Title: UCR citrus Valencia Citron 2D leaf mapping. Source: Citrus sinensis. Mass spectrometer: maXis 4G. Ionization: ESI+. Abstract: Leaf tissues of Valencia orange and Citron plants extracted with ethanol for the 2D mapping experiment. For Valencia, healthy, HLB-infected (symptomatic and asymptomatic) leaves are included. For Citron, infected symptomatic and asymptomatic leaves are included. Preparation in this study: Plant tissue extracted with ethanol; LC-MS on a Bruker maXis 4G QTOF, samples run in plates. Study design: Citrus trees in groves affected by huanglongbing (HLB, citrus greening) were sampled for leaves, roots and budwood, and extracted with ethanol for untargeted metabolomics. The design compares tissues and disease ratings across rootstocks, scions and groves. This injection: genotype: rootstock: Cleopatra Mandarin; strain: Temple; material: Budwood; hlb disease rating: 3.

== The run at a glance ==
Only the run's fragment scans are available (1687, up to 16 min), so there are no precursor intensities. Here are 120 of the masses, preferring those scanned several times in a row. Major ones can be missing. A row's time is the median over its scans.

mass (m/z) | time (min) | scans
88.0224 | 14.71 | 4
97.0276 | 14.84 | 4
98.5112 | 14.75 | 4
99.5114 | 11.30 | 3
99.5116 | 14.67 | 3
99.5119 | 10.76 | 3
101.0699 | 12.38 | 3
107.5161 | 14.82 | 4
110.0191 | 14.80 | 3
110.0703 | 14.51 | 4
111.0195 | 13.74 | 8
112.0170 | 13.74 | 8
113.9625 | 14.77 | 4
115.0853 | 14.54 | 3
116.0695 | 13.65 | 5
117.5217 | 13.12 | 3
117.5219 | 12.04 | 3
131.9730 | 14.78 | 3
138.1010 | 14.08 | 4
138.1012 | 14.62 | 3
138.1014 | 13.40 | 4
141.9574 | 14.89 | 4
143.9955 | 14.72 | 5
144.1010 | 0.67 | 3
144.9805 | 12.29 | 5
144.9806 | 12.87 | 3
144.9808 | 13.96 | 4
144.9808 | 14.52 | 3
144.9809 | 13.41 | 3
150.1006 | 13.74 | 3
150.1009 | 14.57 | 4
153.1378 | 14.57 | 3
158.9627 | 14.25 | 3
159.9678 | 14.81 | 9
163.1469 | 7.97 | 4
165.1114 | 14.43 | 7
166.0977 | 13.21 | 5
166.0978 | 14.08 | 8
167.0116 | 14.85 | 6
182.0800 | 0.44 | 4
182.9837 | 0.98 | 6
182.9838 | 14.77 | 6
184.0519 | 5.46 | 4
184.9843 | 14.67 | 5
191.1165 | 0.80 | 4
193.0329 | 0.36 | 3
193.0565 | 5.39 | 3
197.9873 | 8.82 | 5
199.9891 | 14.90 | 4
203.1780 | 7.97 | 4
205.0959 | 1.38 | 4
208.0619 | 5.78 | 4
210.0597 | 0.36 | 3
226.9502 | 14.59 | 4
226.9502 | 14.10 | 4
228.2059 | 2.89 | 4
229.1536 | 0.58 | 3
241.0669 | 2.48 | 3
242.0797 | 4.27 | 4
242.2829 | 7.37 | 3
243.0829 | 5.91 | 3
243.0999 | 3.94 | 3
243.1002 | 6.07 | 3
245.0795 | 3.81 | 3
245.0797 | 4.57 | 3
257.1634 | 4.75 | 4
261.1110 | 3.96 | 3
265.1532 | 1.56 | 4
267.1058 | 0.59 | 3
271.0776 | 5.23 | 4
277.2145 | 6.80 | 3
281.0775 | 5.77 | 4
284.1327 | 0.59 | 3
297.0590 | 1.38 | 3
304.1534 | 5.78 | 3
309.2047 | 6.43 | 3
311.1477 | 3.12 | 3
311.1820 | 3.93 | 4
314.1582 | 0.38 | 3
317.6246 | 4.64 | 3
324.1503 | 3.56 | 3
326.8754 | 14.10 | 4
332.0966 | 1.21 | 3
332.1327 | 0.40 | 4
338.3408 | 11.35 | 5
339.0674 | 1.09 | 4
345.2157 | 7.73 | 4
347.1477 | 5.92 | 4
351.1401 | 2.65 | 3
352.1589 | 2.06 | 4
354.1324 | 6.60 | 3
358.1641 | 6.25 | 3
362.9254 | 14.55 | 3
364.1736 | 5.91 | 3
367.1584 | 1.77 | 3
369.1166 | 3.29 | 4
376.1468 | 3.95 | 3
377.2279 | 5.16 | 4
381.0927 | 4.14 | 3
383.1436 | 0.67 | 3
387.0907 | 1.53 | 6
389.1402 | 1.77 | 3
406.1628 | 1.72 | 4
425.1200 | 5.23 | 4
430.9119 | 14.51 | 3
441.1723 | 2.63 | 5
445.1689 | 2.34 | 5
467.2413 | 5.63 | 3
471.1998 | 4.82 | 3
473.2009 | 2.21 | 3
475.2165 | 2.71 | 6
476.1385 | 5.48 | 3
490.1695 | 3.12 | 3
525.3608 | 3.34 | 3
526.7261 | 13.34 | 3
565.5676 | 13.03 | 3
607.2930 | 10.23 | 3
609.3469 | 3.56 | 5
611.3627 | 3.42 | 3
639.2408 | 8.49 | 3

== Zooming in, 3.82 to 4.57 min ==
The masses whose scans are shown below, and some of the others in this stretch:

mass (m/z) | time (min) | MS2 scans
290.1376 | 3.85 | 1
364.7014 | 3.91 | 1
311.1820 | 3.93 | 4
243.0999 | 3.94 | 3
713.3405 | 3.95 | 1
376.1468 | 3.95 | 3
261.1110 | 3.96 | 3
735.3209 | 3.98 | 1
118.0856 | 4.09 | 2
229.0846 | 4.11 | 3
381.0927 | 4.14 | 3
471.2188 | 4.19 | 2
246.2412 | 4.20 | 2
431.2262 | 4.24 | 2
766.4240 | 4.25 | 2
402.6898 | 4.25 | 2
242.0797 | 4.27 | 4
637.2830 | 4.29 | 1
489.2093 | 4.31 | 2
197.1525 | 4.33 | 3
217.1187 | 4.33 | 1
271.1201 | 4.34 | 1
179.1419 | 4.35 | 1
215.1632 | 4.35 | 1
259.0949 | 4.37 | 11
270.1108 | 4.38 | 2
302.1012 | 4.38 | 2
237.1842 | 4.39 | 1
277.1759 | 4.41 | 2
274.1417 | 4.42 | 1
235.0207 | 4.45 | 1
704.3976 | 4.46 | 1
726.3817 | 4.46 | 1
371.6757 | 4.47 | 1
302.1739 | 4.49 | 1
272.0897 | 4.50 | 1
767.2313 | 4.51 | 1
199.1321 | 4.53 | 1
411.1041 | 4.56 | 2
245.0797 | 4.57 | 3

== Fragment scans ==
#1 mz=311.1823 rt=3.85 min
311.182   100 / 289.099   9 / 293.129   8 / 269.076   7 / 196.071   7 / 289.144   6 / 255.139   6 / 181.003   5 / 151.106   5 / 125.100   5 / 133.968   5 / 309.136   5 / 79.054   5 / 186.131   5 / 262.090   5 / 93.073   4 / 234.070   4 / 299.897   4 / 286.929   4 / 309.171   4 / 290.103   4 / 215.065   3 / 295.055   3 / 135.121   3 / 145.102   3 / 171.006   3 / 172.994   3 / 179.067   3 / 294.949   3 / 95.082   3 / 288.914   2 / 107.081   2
Fragments with one fitting formula: 145.102 C11H13+, 79.054 C6H7+. Formula: undetermined. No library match.

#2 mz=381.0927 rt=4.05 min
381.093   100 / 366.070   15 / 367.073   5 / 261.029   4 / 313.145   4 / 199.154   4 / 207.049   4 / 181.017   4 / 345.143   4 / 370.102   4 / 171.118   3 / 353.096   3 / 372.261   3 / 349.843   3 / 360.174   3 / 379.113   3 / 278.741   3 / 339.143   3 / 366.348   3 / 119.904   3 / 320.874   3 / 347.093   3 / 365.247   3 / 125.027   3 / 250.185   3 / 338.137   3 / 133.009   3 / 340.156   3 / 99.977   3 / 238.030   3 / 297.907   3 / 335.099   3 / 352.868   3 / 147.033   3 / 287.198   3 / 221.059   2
Best ion formula, uncertain: C19H18NaO7+. This scan alone may not settle the call.

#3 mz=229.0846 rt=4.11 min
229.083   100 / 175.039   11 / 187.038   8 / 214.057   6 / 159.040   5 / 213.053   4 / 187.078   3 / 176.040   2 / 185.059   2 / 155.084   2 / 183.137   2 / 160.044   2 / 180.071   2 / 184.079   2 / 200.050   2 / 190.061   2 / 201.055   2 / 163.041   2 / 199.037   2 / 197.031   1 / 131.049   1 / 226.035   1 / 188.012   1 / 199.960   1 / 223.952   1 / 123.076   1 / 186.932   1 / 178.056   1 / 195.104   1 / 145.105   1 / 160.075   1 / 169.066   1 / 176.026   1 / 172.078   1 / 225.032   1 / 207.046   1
Mass differences fit C3H6 to 187.038, C2H2O3 to 155.084. Formula: undetermined. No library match.

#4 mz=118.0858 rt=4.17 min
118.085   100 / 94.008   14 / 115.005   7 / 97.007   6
Best ion formula, uncertain: C5H12NO2+.

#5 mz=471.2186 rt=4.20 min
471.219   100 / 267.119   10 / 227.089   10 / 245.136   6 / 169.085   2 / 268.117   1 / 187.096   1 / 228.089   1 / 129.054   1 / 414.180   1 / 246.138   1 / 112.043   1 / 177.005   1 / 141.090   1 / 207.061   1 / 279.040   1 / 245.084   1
Best ion formula, uncertain: C21H36NaO10+. (p = 0.68).
Structure candidates for C21H36O10 [M+Na]+, most likely first: CC(O)COC(=O)CCCCC(=O)OCC(C)OC(=O)CCCCC(=O)OCC(C)O (in silico): 8%; CC(COC(=O)CCCCC(=O)OCCCO)OC(=O)CCCCC(=O)OCCCO (in silico): 4%; something else: 88%
Annotated peaks: 471.219 = precursor; 267.119 = C12H20NaO5+; 227.089 = C9H16NaO5+; 207.061 = C9H12NaO4+; 187.096 = C9H15O4+; 141.090 = C8H13O2+; 129.054 = C6H9O3+

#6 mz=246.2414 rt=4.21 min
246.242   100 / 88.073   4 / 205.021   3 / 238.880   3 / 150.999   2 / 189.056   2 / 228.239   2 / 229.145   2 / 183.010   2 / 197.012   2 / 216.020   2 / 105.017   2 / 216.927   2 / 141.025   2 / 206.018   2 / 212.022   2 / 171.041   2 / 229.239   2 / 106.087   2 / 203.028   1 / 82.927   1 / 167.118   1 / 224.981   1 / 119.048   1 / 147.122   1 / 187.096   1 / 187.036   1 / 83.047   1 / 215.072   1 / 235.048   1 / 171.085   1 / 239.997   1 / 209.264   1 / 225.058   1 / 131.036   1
Best ion formula, uncertain: C14H32NO2+. This scan alone may not settle the call.

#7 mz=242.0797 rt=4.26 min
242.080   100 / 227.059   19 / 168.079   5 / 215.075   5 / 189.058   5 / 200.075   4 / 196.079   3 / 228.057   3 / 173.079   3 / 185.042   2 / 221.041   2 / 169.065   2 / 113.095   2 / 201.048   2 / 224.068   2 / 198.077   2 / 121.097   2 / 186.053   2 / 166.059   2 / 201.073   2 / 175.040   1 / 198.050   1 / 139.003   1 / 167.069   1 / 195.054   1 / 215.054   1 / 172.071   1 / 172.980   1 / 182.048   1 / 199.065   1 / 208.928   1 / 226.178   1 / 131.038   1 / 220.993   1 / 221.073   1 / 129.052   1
The ion is C14H12NO3+. This scan alone may not settle the call. (p = 0.96).
Annotated peaks: 242.080 = precursor; 224.068 = C14H10NO2+; 186.053 = C11H8NO2+; 175.040 = C10H7O3+; 169.065 = C12H9O+; 168.079 = C12H10N+

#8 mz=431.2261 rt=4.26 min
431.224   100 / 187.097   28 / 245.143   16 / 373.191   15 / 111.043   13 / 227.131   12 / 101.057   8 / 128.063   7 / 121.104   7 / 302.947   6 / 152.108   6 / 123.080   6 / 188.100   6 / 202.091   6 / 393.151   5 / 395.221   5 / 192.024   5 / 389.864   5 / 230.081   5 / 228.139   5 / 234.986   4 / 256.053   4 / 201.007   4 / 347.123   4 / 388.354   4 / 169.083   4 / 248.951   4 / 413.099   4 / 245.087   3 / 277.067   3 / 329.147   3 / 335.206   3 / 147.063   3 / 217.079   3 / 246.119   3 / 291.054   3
Best ion formula, uncertain: C21H35O9+. This scan alone may not settle the call.

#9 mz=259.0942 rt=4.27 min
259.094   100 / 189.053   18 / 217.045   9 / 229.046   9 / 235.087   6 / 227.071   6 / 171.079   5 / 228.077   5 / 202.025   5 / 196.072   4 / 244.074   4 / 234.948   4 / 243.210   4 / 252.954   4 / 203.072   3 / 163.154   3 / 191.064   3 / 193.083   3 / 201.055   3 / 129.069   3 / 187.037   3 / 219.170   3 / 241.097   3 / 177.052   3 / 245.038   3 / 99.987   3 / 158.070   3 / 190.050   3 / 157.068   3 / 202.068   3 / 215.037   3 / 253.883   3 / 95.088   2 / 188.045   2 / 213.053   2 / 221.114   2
The ion is C15H15O4+. This scan alone may not settle the call.

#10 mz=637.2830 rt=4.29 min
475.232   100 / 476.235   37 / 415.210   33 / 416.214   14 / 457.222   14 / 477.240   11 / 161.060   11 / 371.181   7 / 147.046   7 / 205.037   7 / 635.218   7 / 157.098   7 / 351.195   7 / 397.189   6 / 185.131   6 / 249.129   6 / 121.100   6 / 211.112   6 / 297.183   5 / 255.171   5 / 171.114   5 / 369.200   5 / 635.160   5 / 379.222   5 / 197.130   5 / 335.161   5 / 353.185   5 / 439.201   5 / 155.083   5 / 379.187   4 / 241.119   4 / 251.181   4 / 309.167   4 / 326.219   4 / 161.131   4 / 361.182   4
C32H45O13+; most likely C32H44O13 as [M+H]+. No structure assigned. This scan alone may not settle the call. (p = 0.88).
Annotated peaks: 475.232 = C26H35O8+; 457.222 = C26H33O7+; 415.210 = C24H31O6+; 397.189 = C20H29O8+; 379.187 = C24H27O4+; 361.182 = C17H29O8+; 351.195 = C23H27O3+; 309.167 = C17H25O5+; 297.183 = C20H25O2+; 251.181 = C19H23+; 249.129 = C18H17O+; 211.112 = C15H15O+; 185.131 = C14H17+; 161.060 = C10H9O2+; 121.100 = C9H13+

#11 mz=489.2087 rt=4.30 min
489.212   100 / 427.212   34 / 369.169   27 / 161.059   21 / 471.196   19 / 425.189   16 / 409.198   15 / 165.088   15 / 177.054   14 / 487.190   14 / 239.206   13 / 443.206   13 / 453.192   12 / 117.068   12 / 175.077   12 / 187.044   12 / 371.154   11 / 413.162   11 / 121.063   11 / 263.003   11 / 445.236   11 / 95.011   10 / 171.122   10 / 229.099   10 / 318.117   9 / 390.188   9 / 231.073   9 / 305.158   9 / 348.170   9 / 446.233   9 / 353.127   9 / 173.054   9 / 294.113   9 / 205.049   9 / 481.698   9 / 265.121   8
The ion is C26H33O9+. This scan alone may not settle the call.

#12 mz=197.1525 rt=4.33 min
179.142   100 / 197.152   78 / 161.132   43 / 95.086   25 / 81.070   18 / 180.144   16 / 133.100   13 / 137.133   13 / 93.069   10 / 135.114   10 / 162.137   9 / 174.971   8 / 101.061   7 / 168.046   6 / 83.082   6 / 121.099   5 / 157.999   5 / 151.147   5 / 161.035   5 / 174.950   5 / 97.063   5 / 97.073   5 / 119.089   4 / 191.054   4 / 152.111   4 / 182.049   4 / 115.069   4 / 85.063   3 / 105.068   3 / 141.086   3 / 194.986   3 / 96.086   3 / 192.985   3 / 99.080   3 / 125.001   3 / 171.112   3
C12H21O2+; most likely C12H20O2 as [M+H]+. No structure assigned. (p = 0.79).
Structure candidates for C12H20O2 [M+H]+, most likely first: 6-Dodecen-4-olide, CCCCCC=CCC1CCC(=O)O1: 11%; CC1(C)CCC(C)(C)C2OC(=O)CC21: 4%; 8-propyl-1-oxaspiro[4.5]decan-2-one, CCCC1CCC2(CCC(=O)O2)CC1: 4%; 2-butyl-3,6,7,8-tetrahydro-2H-oxonin-9-one, CCCCC1CC=CCCCC(=O)O1: 3%; something else: 78%
Annotated peaks: 197.152 = precursor; 179.142 = C12H19O+; 161.132 = C12H17+; 151.147 = C11H19+; 137.133 = C10H17+; 133.100 = C10H13+; 101.061 = C5H9O2+; 97.063 = C6H9O+; 95.086 = C7H11+; 93.069 = C7H9+; 81.070 = C6H9+

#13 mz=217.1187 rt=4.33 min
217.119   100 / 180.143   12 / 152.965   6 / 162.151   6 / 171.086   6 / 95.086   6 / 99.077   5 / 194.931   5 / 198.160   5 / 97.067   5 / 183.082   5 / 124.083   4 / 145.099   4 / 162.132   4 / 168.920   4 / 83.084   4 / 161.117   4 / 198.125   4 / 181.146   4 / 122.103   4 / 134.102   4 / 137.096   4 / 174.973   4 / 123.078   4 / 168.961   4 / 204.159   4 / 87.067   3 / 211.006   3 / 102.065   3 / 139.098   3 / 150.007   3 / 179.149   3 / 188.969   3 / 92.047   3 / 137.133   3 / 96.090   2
Best ion formula, uncertain: C12H18NaO2+. This ion alone may not settle the call.

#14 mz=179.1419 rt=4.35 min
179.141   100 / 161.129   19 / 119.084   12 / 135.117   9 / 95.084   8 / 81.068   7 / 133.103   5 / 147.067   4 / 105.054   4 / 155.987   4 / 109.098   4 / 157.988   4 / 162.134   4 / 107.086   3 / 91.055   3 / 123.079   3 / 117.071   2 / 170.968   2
Comes out with scan 12, and together they fit one molecule, C12H20O2, as [M+H]+ there and [M+H-H2O]+ here. That would make the ion C12H19O+.

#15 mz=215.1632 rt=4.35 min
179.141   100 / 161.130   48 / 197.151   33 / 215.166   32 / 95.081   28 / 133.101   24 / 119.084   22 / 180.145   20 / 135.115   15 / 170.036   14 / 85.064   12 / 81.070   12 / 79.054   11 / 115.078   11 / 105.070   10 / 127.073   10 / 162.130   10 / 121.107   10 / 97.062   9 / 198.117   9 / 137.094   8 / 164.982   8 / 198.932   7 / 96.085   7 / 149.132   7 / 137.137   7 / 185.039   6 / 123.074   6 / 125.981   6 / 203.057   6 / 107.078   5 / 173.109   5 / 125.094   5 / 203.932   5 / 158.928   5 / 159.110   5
Best ion formula, uncertain: C12H23O3+. (p = 0.83).
Annotated peaks: 215.166 = precursor; 179.141 = C12H19O+; 149.132 = C11H17+; 133.101 = C10H13+; 119.084 = C9H11+; 105.070 = C8H9+; 85.064 = C5H9O+; 81.070 = C6H9+; 79.054 = C6H7+

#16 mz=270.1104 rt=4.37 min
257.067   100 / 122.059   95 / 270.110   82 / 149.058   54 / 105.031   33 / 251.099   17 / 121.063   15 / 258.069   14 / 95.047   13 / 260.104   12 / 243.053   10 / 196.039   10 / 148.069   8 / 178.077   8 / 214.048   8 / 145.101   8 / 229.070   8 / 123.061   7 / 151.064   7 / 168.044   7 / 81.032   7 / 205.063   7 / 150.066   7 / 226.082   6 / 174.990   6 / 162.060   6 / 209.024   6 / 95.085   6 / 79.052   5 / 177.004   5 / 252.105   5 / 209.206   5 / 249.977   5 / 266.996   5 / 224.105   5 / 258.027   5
Best ion formula, uncertain: C16H16NO3+. This scan alone may not settle the call. Much of the strong signal is not assigned to this ion.

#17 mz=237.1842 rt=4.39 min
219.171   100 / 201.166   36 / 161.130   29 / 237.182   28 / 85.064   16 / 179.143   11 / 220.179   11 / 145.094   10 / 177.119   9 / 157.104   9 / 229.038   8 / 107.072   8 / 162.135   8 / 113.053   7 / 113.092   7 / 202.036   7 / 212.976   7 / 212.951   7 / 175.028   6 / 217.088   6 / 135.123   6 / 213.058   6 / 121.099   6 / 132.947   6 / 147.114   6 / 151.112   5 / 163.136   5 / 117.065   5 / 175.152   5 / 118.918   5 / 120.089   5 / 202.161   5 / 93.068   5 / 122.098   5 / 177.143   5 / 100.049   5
Best ion formula, uncertain: C15H25O2+.

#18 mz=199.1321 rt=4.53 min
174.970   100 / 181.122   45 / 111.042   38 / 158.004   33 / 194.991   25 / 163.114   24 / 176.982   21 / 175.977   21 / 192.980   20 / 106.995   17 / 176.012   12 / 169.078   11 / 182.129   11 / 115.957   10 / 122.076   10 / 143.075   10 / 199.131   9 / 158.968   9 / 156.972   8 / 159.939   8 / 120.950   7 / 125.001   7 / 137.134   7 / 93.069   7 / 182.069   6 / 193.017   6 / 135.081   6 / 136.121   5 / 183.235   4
Best ion formula, uncertain: C11H19O3+. This scan alone may not settle the call. Much of the strong signal is not assigned to this ion.

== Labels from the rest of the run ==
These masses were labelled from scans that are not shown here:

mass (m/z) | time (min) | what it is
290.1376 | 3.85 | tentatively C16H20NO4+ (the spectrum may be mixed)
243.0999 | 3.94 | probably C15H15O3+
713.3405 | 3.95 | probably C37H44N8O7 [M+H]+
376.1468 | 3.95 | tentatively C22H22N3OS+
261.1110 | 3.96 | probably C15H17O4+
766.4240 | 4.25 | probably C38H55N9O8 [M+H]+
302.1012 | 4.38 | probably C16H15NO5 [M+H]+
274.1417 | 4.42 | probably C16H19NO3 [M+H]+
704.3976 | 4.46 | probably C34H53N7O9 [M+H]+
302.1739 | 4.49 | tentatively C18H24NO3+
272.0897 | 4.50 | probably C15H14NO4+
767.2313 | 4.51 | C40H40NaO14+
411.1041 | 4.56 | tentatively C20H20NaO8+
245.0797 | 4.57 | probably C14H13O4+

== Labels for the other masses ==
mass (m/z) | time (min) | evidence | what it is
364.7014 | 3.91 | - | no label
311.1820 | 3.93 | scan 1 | no label
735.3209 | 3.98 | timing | probably [M+Na]+ of the molecule that gives 713.3405 (C37H44N8O7)
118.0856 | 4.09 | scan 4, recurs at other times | tentatively C5H12NO2+ (perhaps background, or a peak's tail)
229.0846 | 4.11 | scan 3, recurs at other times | no label (perhaps background, or a peak's tail)
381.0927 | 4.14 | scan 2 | tentatively C19H18NaO7+
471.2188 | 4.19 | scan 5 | tentatively C21H36NaO10+
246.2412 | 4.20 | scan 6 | tentatively C14H32NO2+
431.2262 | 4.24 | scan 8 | tentatively C21H35O9+
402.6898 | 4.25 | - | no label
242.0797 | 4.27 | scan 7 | probably C14H12NO3+
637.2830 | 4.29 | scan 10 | probably C32H44O13 [M+H]+
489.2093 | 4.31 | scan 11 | probably C26H33O9+
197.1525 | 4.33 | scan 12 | probably C12H20O2 [M+H]+
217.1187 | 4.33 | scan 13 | tentatively C12H18NaO2+
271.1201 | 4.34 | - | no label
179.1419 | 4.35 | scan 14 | probably C12H19O+
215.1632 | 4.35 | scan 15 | tentatively C12H23O3+
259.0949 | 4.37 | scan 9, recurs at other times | probably C15H15O4+ (perhaps background, or a peak's tail)
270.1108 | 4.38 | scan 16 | tentatively C16H16NO3+ (the spectrum may be mixed)
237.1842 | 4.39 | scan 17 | tentatively C15H25O2+
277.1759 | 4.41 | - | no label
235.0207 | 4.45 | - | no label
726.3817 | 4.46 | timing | probably [M+Na]+ of the molecule that gives 704.3976 (C34H53N7O9)
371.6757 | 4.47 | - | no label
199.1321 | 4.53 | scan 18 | tentatively C11H19O3+ (the spectrum may be mixed)

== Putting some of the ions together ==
- At 3.95 min, 2 masses probably come from one molecule, C37H44N8O7: 713.3405 [M+H]+ and 735.3209 [M+Na]+.
- At 4.46 min, 2 masses probably come from one molecule, C34H53N7O9: 704.3976 [M+H]+ and 726.3817 [M+Na]+.